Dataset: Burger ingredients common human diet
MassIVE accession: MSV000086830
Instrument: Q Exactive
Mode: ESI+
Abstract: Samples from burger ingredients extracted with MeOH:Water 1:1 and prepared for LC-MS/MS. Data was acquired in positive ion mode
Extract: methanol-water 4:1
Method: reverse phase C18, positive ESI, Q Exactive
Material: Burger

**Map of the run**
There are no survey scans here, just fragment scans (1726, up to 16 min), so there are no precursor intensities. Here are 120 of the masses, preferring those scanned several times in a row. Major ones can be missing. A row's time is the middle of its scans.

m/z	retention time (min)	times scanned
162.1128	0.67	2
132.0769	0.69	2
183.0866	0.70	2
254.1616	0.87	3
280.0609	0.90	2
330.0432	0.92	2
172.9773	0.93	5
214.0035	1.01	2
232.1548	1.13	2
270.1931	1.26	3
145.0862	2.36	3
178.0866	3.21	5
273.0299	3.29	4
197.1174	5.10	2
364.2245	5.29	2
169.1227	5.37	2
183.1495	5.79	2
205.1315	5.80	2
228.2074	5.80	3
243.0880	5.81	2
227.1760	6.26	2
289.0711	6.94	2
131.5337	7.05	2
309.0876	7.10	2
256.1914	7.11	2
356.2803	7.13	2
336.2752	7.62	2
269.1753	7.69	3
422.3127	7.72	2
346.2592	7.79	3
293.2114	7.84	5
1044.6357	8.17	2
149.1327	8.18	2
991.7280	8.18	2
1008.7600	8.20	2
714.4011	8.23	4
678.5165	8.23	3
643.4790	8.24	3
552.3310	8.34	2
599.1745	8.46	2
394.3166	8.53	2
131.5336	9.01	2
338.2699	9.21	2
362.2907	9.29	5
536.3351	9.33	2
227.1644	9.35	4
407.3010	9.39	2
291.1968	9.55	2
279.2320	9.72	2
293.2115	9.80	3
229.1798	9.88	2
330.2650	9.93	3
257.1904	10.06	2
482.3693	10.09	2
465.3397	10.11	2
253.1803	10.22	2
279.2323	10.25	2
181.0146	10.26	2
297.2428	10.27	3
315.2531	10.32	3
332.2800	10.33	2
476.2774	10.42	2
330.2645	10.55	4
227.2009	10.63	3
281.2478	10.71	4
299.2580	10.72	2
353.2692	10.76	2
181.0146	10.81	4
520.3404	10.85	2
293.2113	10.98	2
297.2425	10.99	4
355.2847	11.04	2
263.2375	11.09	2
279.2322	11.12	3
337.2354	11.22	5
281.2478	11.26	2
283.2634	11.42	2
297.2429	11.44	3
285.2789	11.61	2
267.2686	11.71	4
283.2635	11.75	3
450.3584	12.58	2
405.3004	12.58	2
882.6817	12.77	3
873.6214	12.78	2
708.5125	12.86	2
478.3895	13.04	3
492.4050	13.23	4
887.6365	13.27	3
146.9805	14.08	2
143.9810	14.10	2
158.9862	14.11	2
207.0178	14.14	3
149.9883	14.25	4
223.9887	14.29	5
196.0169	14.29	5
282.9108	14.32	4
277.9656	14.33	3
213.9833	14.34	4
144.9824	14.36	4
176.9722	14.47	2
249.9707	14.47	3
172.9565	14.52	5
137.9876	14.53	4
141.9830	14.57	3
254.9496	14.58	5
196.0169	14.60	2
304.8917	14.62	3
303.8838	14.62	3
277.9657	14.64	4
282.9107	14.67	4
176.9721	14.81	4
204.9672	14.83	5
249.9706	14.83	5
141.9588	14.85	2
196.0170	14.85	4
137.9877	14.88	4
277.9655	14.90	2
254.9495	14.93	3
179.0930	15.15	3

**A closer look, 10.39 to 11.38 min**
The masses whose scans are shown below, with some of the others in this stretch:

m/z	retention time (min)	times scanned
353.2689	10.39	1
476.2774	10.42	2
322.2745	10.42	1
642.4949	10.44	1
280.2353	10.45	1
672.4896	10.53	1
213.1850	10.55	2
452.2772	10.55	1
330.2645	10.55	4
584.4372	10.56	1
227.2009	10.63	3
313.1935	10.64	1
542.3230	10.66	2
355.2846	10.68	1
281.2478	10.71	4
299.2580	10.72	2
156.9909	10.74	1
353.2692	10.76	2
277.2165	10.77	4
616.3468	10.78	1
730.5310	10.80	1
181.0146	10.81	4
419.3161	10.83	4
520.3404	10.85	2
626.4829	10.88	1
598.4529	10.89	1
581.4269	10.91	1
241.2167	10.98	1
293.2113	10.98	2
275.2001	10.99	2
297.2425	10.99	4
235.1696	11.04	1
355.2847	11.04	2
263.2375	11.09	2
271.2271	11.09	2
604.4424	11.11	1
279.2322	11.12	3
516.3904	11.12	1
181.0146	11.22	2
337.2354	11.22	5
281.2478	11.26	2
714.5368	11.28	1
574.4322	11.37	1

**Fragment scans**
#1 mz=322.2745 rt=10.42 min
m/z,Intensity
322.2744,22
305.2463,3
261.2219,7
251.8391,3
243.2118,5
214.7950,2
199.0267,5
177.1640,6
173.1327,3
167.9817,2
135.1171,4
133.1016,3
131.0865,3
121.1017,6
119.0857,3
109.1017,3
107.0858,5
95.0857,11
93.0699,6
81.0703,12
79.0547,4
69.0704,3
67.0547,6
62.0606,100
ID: A weak lead: NAE 18:3, C20H35NO2, [M+H]+.
Annotated peaks: 62.0606 = C2H8NO+; 67.0547 = C5H7+; 79.0547 = C6H7+; 81.0703 = C6H9+; 93.0699 = C7H9+; 95.0857 = C7H11+; 107.0858 = C8H11+; 121.1017 = C9H13+; 177.1640 = C13H21+; 243.2118 = C18H27+; 261.2219 = C18H29O+ (loss of C2H7NO); 322.2744 = C20H36NO2+ precursor

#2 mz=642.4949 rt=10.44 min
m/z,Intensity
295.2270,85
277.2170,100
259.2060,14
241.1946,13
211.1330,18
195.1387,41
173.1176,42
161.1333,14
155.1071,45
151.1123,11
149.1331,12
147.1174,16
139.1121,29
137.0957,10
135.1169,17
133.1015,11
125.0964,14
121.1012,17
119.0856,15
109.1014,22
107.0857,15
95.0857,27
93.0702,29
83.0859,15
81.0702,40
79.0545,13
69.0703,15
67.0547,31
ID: Tentative formulas, best first: C36H68NO8+ 0.87. If C36H68NO8+: fragment formulas: 295.2270 C18H31O3+, 277.2170 C18H29O2+, 259.2060 C18H27O+, 241.1946 C18H25+, 211.1330 C12H19O3+, 195.1387 C12H19O2+, 173.1176 C9H17O3+, 161.1333 C12H17+, 155.1071 C9H15O2+, 151.1123 C10H15O+, 149.1331 C11H17+, 147.1174 C11H15+, 139.1121 C9H15O+, 137.0957 C9H13O+, 135.1169 C10H15+, 133.1015 C10H13+, 125.0964 C8H13O+, 121.1012 C9H13+, 119.0856 C9H11+, 109.1014 C8H13+, 107.0857 C8H11+, 95.0857 C7H11+, 93.0702 C7H9+, 83.0859 C6H11+, 81.0702 C6H9+, 79.0545 C6H7+, 69.0703 C5H9+, 67.0547 C5H7+. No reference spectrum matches.

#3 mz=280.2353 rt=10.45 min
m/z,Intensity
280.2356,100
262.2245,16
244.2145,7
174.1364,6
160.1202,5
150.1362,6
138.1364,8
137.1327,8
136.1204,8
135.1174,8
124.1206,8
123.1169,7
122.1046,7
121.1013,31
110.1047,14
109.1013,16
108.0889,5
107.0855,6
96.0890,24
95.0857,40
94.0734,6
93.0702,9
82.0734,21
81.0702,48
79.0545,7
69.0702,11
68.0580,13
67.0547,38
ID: Ion formula C18H31O2+; adduct and structure open. Class: Fatty Acyls. What was isolated is the M+1 isotope of that ion.

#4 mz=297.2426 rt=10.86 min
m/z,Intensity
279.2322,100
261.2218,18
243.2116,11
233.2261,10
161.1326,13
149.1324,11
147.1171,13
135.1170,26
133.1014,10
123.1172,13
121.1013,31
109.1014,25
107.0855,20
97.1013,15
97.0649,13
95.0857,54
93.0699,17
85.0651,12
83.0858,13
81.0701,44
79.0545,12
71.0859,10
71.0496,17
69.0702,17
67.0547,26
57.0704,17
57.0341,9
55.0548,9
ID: Ion formula C18H33O3+; adduct and structure open.
Annotated peaks: 55.0548 = C4H7+; 57.0341 = C3H5O+; 57.0704 = C4H9+; 67.0547 = C5H7+; 69.0702 = C5H9+; 71.0496 = C4H7O+; 71.0859 = C5H11+; 79.0545 = C6H7+; 81.0701 = C6H9+; 83.0858 = C6H11+; 85.0651 = C5H9O+; 93.0699 = C7H9+; 95.0857 = C7H11+; 97.0649 = C6H9O+; 97.1013 = C7H13+; 107.0855 = C8H11+; 109.1014 = C8H13+; 121.1013 = C9H13+; 123.1172 = C9H15+; 133.1014 = C10H13+; 135.1170 = C10H15+; 147.1171 = C11H15+; 149.1324 = C11H17+; 161.1326 = C12H17+; 233.2261 = C17H29+ (loss of CH2O2 + H2O); 243.2116 = C18H27+ (loss of 3 H2O); 261.2218 = C18H29O+ (loss of 2 H2O); 279.2322 = C18H31O2+ (loss of H2O)

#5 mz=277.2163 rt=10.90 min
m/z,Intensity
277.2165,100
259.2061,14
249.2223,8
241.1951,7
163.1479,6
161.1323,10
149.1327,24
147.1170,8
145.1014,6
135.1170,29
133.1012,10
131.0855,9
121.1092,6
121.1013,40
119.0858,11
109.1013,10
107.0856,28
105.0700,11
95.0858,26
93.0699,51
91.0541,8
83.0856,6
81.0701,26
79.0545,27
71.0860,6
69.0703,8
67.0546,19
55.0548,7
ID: Ion formula C18H29O2+; adduct and structure open.
Annotated peaks: 55.0548 = C4H7+; 67.0546 = C5H7+; 69.0703 = C5H9+; 71.0860 = C5H11+; 79.0545 = C6H7+; 81.0701 = C6H9+; 83.0856 = C6H11+; 91.0541 = C7H7+; 93.0699 = C7H9+; 95.0858 = C7H11+; 105.0700 = C8H9+; 107.0856 = C8H11+; 109.1013 = C8H13+; 119.0858 = C9H11+; 121.1013 = C9H13+; 131.0855 = C10H11+; 133.1012 = C10H13+; 135.1170 = C10H15+; 145.1014 = C11H13+; 147.1170 = C11H15+; 149.1327 = C11H17+; 161.1323 = C12H17+; 163.1479 = C12H19+; 241.1951 = C18H25+ (loss of 2 H2O); 249.2223 = C17H29O+ (loss of CO); 259.2061 = C18H27O+ (loss of H2O); 277.2165 = C18H29O2+ precursor

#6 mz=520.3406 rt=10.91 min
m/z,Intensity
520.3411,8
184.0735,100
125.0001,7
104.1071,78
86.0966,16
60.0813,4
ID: LPC 18:2, C26H50NO7P, [M+H]+; lysophosphatidylcholine by its class-specific fragments. The chain is known only by its carbons and double bonds.
Annotated peaks: 86.0966 = C5H12N+; 104.1071 = C5H14NO+; 125.0001 = C2H6O4P+; 184.0735 = C5H15NO4P+; 520.3411 = C26H51NO7P+ precursor

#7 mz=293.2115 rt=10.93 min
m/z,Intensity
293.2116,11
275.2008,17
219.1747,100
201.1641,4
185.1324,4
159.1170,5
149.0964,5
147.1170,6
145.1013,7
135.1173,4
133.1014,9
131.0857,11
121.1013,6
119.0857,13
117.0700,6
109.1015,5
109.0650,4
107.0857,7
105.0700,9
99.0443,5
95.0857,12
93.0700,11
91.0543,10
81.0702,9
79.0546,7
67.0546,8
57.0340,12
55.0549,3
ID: Ion formula C18H29O3+; adduct and structure open.
Annotated peaks: 57.0340 = C3H5O+; 67.0546 = C5H7+; 79.0546 = C6H7+; 81.0702 = C6H9+; 91.0543 = C7H7+; 93.0700 = C7H9+; 95.0857 = C7H11+; 99.0443 = C5H7O2+; 105.0700 = C8H9+; 107.0857 = C8H11+; 109.0650 = C7H9O+; 109.1015 = C8H13+; 117.0700 = C9H9+; 119.0857 = C9H11+; 121.1013 = C9H13+; 131.0857 = C10H11+; 133.1014 = C10H13+; 135.1173 = C10H15+; 145.1013 = C11H13+; 147.1170 = C11H15+; 149.0964 = C10H13O+; 159.1170 = C12H15+; 201.1641 = C15H21+ (loss of C3H8O3); 219.1747 = C15H23O+ (loss of C3H6O2); 275.2008 = C18H27O2+ (loss of H2O); 293.2116 = C18H29O3+ precursor

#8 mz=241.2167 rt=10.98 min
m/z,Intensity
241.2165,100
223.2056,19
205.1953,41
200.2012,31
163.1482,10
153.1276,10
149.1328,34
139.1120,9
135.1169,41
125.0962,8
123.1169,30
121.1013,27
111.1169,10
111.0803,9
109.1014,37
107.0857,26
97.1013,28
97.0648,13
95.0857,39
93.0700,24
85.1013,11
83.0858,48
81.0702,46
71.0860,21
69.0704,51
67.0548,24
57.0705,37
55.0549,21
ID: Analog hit: 16-hydroxypalmitic acid | O=C(O)CCCCCCCCCCCCCCCO | [M+H-H2O]+ | delta -14.0157 | -CH2. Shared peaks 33, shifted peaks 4. Ion formula C15H29O2+.
Annotated peaks: 55.0549 = C4H7+; 57.0705 = C4H9+; 67.0548 = C5H7+; 69.0704 = C5H9+; 71.0860 = C5H11+; 81.0702 = C6H9+; 83.0858 = C6H11+; 85.1013 = C6H13+; 93.0700 = C7H9+; 95.0857 = C7H11+; 97.0648 = C6H9O+; 97.1013 = C7H13+; 107.0857 = C8H11+; 109.1014 = C8H13+; 111.0803 = C7H11O+; 111.1169 = C8H15+; 121.1013 = C9H13+; 123.1169 = C9H15+; 125.0962 = C8H13O+; 139.1120 = C9H15O+; 153.1276 = C10H17O+ (loss of C5H12O); 163.1482 = C12H19+; 205.1953 = C15H25+ (loss of 2 H2O); 223.2056 = C15H27O+ (loss of H2O); 241.2165 = C15H29O2+ precursor

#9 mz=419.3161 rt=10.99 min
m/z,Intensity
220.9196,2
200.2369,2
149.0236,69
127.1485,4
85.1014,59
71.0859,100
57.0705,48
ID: Ion C26H43O4+; neutral C26H42O4, RDBE 6; structure open.
Annotated peaks: 57.0705 = C4H9+; 71.0859 = C5H11+; 85.1014 = C6H13+; 149.0236 = C8H5O3+

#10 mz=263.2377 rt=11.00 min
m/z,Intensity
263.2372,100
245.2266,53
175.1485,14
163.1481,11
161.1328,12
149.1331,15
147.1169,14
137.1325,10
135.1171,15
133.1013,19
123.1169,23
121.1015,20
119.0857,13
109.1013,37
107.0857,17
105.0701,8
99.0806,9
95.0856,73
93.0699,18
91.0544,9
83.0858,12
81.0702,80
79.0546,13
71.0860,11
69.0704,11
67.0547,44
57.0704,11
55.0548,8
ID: Ion formula C18H31O+; adduct and structure open. Class: Fatty Acyls.
Annotated peaks: 55.0548 = C4H7+; 57.0704 = C4H9+; 67.0547 = C5H7+; 69.0704 = C5H9+; 71.0860 = C5H11+; 79.0546 = C6H7+; 81.0702 = C6H9+; 83.0858 = C6H11+; 91.0544 = C7H7+; 93.0699 = C7H9+; 95.0856 = C7H11+; 99.0806 = C6H11O+; 105.0701 = C8H9+; 107.0857 = C8H11+; 109.1013 = C8H13+; 119.0857 = C9H11+; 121.1015 = C9H13+; 123.1169 = C9H15+; 133.1013 = C10H13+; 135.1171 = C10H15+; 137.1325 = C10H17+; 147.1169 = C11H15+; 149.1331 = C11H17+; 161.1328 = C12H17+; 163.1481 = C12H19+; 175.1485 = C13H19+ (loss of C5H12O); 245.2266 = C18H29+ (loss of H2O); 263.2372 = C18H31O+ precursor

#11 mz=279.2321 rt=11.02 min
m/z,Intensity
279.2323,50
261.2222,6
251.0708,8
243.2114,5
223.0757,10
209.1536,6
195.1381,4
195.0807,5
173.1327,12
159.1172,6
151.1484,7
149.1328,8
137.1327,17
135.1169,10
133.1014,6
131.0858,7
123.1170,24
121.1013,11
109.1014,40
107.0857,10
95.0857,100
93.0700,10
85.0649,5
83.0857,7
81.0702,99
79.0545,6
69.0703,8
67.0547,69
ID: Ion formula C18H31O2+; adduct and structure open. Class: Fatty Acyls.
Annotated peaks: 67.0547 = C5H7+; 69.0703 = C5H9+; 79.0545 = C6H7+; 81.0702 = C6H9+; 83.0857 = C6H11+; 85.0649 = C5H9O+; 93.0700 = C7H9+; 95.0857 = C7H11+; 107.0857 = C8H11+; 109.1014 = C8H13+; 121.1013 = C9H13+; 123.1170 = C9H15+; 131.0858 = C10H11+; 133.1014 = C10H13+; 135.1169 = C10H15+; 137.1327 = C10H17+; 149.1328 = C11H17+; 151.1484 = C11H19+; 195.1381 = C12H19O2+ (loss of C6H12); 209.1536 = C13H21O2+ (loss of C5H10); 243.2114 = C18H27+ (loss of 2 H2O); 261.2222 = C18H29O+ (loss of H2O); 279.2323 = C18H31O2+ precursor

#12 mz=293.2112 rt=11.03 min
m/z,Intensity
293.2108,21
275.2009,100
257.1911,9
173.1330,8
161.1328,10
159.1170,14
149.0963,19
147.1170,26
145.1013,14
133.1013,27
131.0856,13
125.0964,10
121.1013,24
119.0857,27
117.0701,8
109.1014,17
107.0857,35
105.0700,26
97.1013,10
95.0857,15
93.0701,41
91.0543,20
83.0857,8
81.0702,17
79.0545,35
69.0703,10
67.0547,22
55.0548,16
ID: Ion formula C18H29O3+; adduct and structure open. Class: Fatty Acyls.
Annotated peaks: 55.0548 = C4H7+; 67.0547 = C5H7+; 69.0703 = C5H9+; 79.0545 = C6H7+; 81.0702 = C6H9+; 83.0857 = C6H11+; 91.0543 = C7H7+; 93.0701 = C7H9+; 95.0857 = C7H11+; 97.1013 = C7H13+; 105.0700 = C8H9+; 107.0857 = C8H11+; 109.1014 = C8H13+; 117.0701 = C9H9+; 119.0857 = C9H11+; 121.1013 = C9H13+; 125.0964 = C8H13O+; 131.0856 = C10H11+; 133.1013 = C10H13+; 145.1013 = C11H13+; 147.1170 = C11H15+; 149.0963 = C10H13O+; 159.1170 = C12H15+; 161.1328 = C12H17+; 173.1330 = C13H17+; 257.1911 = C18H25O+ (loss of 2 H2O); 275.2009 = C18H27O2+ (loss of H2O); 293.2108 = C18H29O3+ precursor

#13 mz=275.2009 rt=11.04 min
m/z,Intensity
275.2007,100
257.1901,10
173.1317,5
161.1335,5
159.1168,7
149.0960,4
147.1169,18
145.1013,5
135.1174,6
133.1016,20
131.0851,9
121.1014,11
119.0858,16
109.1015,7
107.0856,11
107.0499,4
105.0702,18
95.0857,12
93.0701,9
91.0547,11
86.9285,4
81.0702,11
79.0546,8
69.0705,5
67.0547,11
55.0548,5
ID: Ion formula C18H27O2+; adduct and structure open. Class: Fatty Acyls.
Annotated peaks: 55.0548 = C4H7+; 67.0547 = C5H7+; 69.0705 = C5H9+; 79.0546 = C6H7+; 81.0702 = C6H9+; 91.0547 = C7H7+; 93.0701 = C7H9+; 95.0857 = C7H11+; 105.0702 = C8H9+; 107.0499 = C7H7O+; 107.0856 = C8H11+; 109.1015 = C8H13+; 119.0858 = C9H11+; 121.1014 = C9H13+; 131.0851 = C10H11+; 133.1016 = C10H13+; 135.1174 = C10H15+; 145.1013 = C11H13+; 147.1169 = C11H15+; 149.0960 = C10H13O+; 159.1168 = C12H15+; 161.1335 = C12H17+; 257.1901 = C18H25O+ (loss of H2O); 275.2007 = C18H27O2+ precursor

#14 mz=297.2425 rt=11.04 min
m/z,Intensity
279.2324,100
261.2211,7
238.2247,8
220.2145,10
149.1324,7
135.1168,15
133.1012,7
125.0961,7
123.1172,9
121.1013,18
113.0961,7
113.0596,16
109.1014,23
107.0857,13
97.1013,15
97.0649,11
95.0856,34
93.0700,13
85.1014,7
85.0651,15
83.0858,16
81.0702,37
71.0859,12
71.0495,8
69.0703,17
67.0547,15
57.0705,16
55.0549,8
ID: Ion formula C18H33O3+; adduct and structure open.
Annotated peaks: 55.0549 = C4H7+; 57.0705 = C4H9+; 67.0547 = C5H7+; 69.0703 = C5H9+; 71.0495 = C4H7O+; 71.0859 = C5H11+; 81.0702 = C6H9+; 83.0858 = C6H11+; 85.0651 = C5H9O+; 85.1014 = C6H13+; 93.0700 = C7H9+; 95.0856 = C7H11+; 97.0649 = C6H9O+; 97.1013 = C7H13+; 107.0857 = C8H11+; 109.1014 = C8H13+; 113.0596 = C6H9O2+; 113.0961 = C7H13O+; 121.1013 = C9H13+; 123.1172 = C9H15+; 125.0961 = C8H13O+; 133.1012 = C10H13+; 135.1168 = C10H15+; 149.1324 = C11H17+; 261.2211 = C18H29O+ (loss of 2 H2O); 279.2324 = C18H31O2+ (loss of H2O)

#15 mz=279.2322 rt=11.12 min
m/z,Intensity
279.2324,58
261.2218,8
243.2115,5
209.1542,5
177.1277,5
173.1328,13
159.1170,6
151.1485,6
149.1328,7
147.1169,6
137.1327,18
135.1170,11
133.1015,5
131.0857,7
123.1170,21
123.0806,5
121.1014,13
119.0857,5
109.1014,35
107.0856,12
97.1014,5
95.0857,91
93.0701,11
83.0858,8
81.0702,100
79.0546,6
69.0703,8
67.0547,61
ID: Ion formula C18H31O2+; adduct and structure open. Class: Fatty Acyls.
Annotated peaks: 67.0547 = C5H7+; 69.0703 = C5H9+; 79.0546 = C6H7+; 81.0702 = C6H9+; 83.0858 = C6H11+; 93.0701 = C7H9+; 95.0857 = C7H11+; 97.1014 = C7H13+; 107.0856 = C8H11+; 109.1014 = C8H13+; 119.0857 = C9H11+; 121.1014 = C9H13+; 123.0806 = C8H11O+; 123.1170 = C9H15+; 131.0857 = C10H11+; 133.1015 = C10H13+; 135.1170 = C10H15+; 137.1327 = C10H17+; 147.1169 = C11H15+; 149.1328 = C11H17+; 151.1485 = C11H19+; 177.1277 = C12H17O+; 209.1542 = C13H21O2+ (loss of C5H10); 243.2115 = C18H27+ (loss of 2 H2O); 261.2218 = C18H29O+ (loss of H2O); 279.2324 = C18H31O2+ precursor

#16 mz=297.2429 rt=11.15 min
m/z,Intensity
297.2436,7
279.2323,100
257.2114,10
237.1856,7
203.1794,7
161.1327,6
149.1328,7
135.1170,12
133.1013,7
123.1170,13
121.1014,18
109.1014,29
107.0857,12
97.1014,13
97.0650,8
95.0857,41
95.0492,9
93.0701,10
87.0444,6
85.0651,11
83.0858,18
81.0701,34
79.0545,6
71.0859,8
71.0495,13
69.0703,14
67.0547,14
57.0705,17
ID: Ion formula C18H33O3+; adduct and structure open.
Annotated peaks: 57.0705 = C4H9+; 67.0547 = C5H7+; 69.0703 = C5H9+; 71.0495 = C4H7O+; 71.0859 = C5H11+; 79.0545 = C6H7+; 81.0701 = C6H9+; 83.0858 = C6H11+; 85.0651 = C5H9O+; 87.0444 = C4H7O2+; 93.0701 = C7H9+; 95.0492 = C6H7O+; 95.0857 = C7H11+; 97.0650 = C6H9O+; 97.1014 = C7H13+; 107.0857 = C8H11+; 109.1014 = C8H13+; 121.1014 = C9H13+; 123.1170 = C9H15+; 133.1013 = C10H13+; 135.1170 = C10H15+; 149.1328 = C11H17+; 161.1327 = C12H17+; 203.1794 = C15H23+; 237.1856 = C15H25O2+ (loss of C3H8O); 257.2114 = C15H29O3+ (loss of C3H4); 279.2323 = C18H31O2+ (loss of H2O); 297.2436 = C18H33O3+ precursor

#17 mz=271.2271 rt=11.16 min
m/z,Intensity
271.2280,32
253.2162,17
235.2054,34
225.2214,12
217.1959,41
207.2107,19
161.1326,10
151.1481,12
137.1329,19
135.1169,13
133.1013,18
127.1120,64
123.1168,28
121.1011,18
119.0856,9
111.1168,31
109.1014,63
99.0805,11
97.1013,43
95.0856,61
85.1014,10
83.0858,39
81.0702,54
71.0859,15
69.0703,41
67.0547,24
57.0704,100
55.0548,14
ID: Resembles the [M+H-H2O]+ spectrum of 9,10-Dihydroxystearic acid (CCCCCCCCC(O)C(O)CCCCCCCC(=O)O, m/z 299.2581); the precursor differs by -C2H4. (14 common, 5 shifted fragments) That gives C16H31O3+. The scaffold is a hypothesis.
Annotated peaks: 55.0548 = C4H7+; 57.0704 = C4H9+; 67.0547 = C5H7+; 69.0703 = C5H9+; 71.0859 = C5H11+; 81.0702 = C6H9+; 83.0858 = C6H11+; 85.1014 = C6H13+; 95.0856 = C7H11+; 97.1013 = C7H13+; 109.1014 = C8H13+; 111.1168 = C8H15+; 119.0856 = C9H11+; 123.1168 = C9H15+; 127.1120 = C8H15O+; 133.1013 = C10H13+; 217.1959 = C16H25+ (loss of 3 H2O); 225.2214 = C15H29O+ (loss of CH2O2); 235.2054 = C16H27O+ (loss of 2 H2O); 271.2280 = C16H31O3+ precursor

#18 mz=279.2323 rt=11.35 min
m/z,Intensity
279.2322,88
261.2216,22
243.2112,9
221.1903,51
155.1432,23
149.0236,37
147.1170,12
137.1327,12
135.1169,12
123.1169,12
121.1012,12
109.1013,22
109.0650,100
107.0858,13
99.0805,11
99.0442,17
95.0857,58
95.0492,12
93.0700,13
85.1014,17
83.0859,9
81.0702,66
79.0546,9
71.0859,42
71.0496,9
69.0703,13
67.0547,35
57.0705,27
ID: Ion formula C18H31O2+; adduct and structure open.
Annotated peaks: 57.0705 = C4H9+; 67.0547 = C5H7+; 69.0703 = C5H9+; 71.0496 = C4H7O+; 71.0859 = C5H11+; 79.0546 = C6H7+; 81.0702 = C6H9+; 83.0859 = C6H11+; 85.1014 = C6H13+; 93.0700 = C7H9+; 95.0492 = C6H7O+; 95.0857 = C7H11+; 99.0442 = C5H7O2+; 99.0805 = C6H11O+; 107.0858 = C8H11+; 109.0650 = C7H9O+; 109.1013 = C8H13+; 121.1012 = C9H13+; 123.1169 = C9H15+; 135.1169 = C10H15+; 137.1327 = C10H17+; 147.1170 = C11H15+; 155.1432 = C10H19O+; 221.1903 = C15H25O+ (loss of C3H6O); 243.2112 = C18H27+ (loss of 2 H2O); 261.2216 = C18H29O+ (loss of H2O); 279.2322 = C18H31O2+ precursor

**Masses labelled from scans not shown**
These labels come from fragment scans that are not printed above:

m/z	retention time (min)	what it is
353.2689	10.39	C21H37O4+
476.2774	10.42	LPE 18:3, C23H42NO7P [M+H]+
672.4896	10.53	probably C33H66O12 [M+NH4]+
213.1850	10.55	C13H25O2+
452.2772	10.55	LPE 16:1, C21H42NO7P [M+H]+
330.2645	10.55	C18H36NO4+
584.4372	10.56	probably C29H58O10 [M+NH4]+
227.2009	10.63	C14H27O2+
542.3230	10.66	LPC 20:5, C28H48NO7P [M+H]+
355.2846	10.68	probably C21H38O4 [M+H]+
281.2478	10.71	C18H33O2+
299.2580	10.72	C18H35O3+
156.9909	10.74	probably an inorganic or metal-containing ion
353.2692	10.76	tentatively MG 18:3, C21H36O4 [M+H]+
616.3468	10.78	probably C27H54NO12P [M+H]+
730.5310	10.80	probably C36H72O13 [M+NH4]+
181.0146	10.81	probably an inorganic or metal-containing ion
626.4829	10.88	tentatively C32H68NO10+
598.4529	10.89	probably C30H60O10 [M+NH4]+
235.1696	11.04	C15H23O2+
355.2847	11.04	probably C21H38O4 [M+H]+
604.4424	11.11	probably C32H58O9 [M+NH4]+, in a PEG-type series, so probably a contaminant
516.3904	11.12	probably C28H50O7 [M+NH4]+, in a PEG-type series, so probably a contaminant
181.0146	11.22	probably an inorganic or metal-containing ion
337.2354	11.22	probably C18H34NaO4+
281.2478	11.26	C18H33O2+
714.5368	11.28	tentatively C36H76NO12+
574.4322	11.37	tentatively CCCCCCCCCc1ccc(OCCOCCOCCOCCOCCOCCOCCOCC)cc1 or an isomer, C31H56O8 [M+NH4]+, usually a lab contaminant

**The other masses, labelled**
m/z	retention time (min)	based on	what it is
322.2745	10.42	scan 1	tentatively NAE 18:3, C20H35NO2 [M+H]+
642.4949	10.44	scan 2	not assigned
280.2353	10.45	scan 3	perhaps an isotope peak of C18H31O2+
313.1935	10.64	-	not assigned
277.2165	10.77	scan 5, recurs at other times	C18H29O2+ (perhaps background, or a peak's tail)
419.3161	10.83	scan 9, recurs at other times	C26H43O4+ (perhaps background, or a peak's tail)
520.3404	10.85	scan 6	LPC 18:2, C26H50NO7P [M+H]+
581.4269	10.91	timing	probably [M+H]+ of the molecule that gives 598.4529 (C30H60O10)
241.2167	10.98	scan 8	C15H29O2+
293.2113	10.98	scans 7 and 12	C18H29O3+
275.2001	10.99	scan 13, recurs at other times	C18H27O2+ (perhaps background, or a peak's tail)
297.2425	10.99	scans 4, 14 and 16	C18H33O3+
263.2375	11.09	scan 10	C18H31O+
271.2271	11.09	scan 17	C16H31O3+
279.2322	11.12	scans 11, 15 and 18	C18H31O2+

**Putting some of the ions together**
- At 10.89 min, 2 masses probably come from one molecule, C30H60O10: 598.4529 [M+NH4]+ and 581.4269 [M+H]+.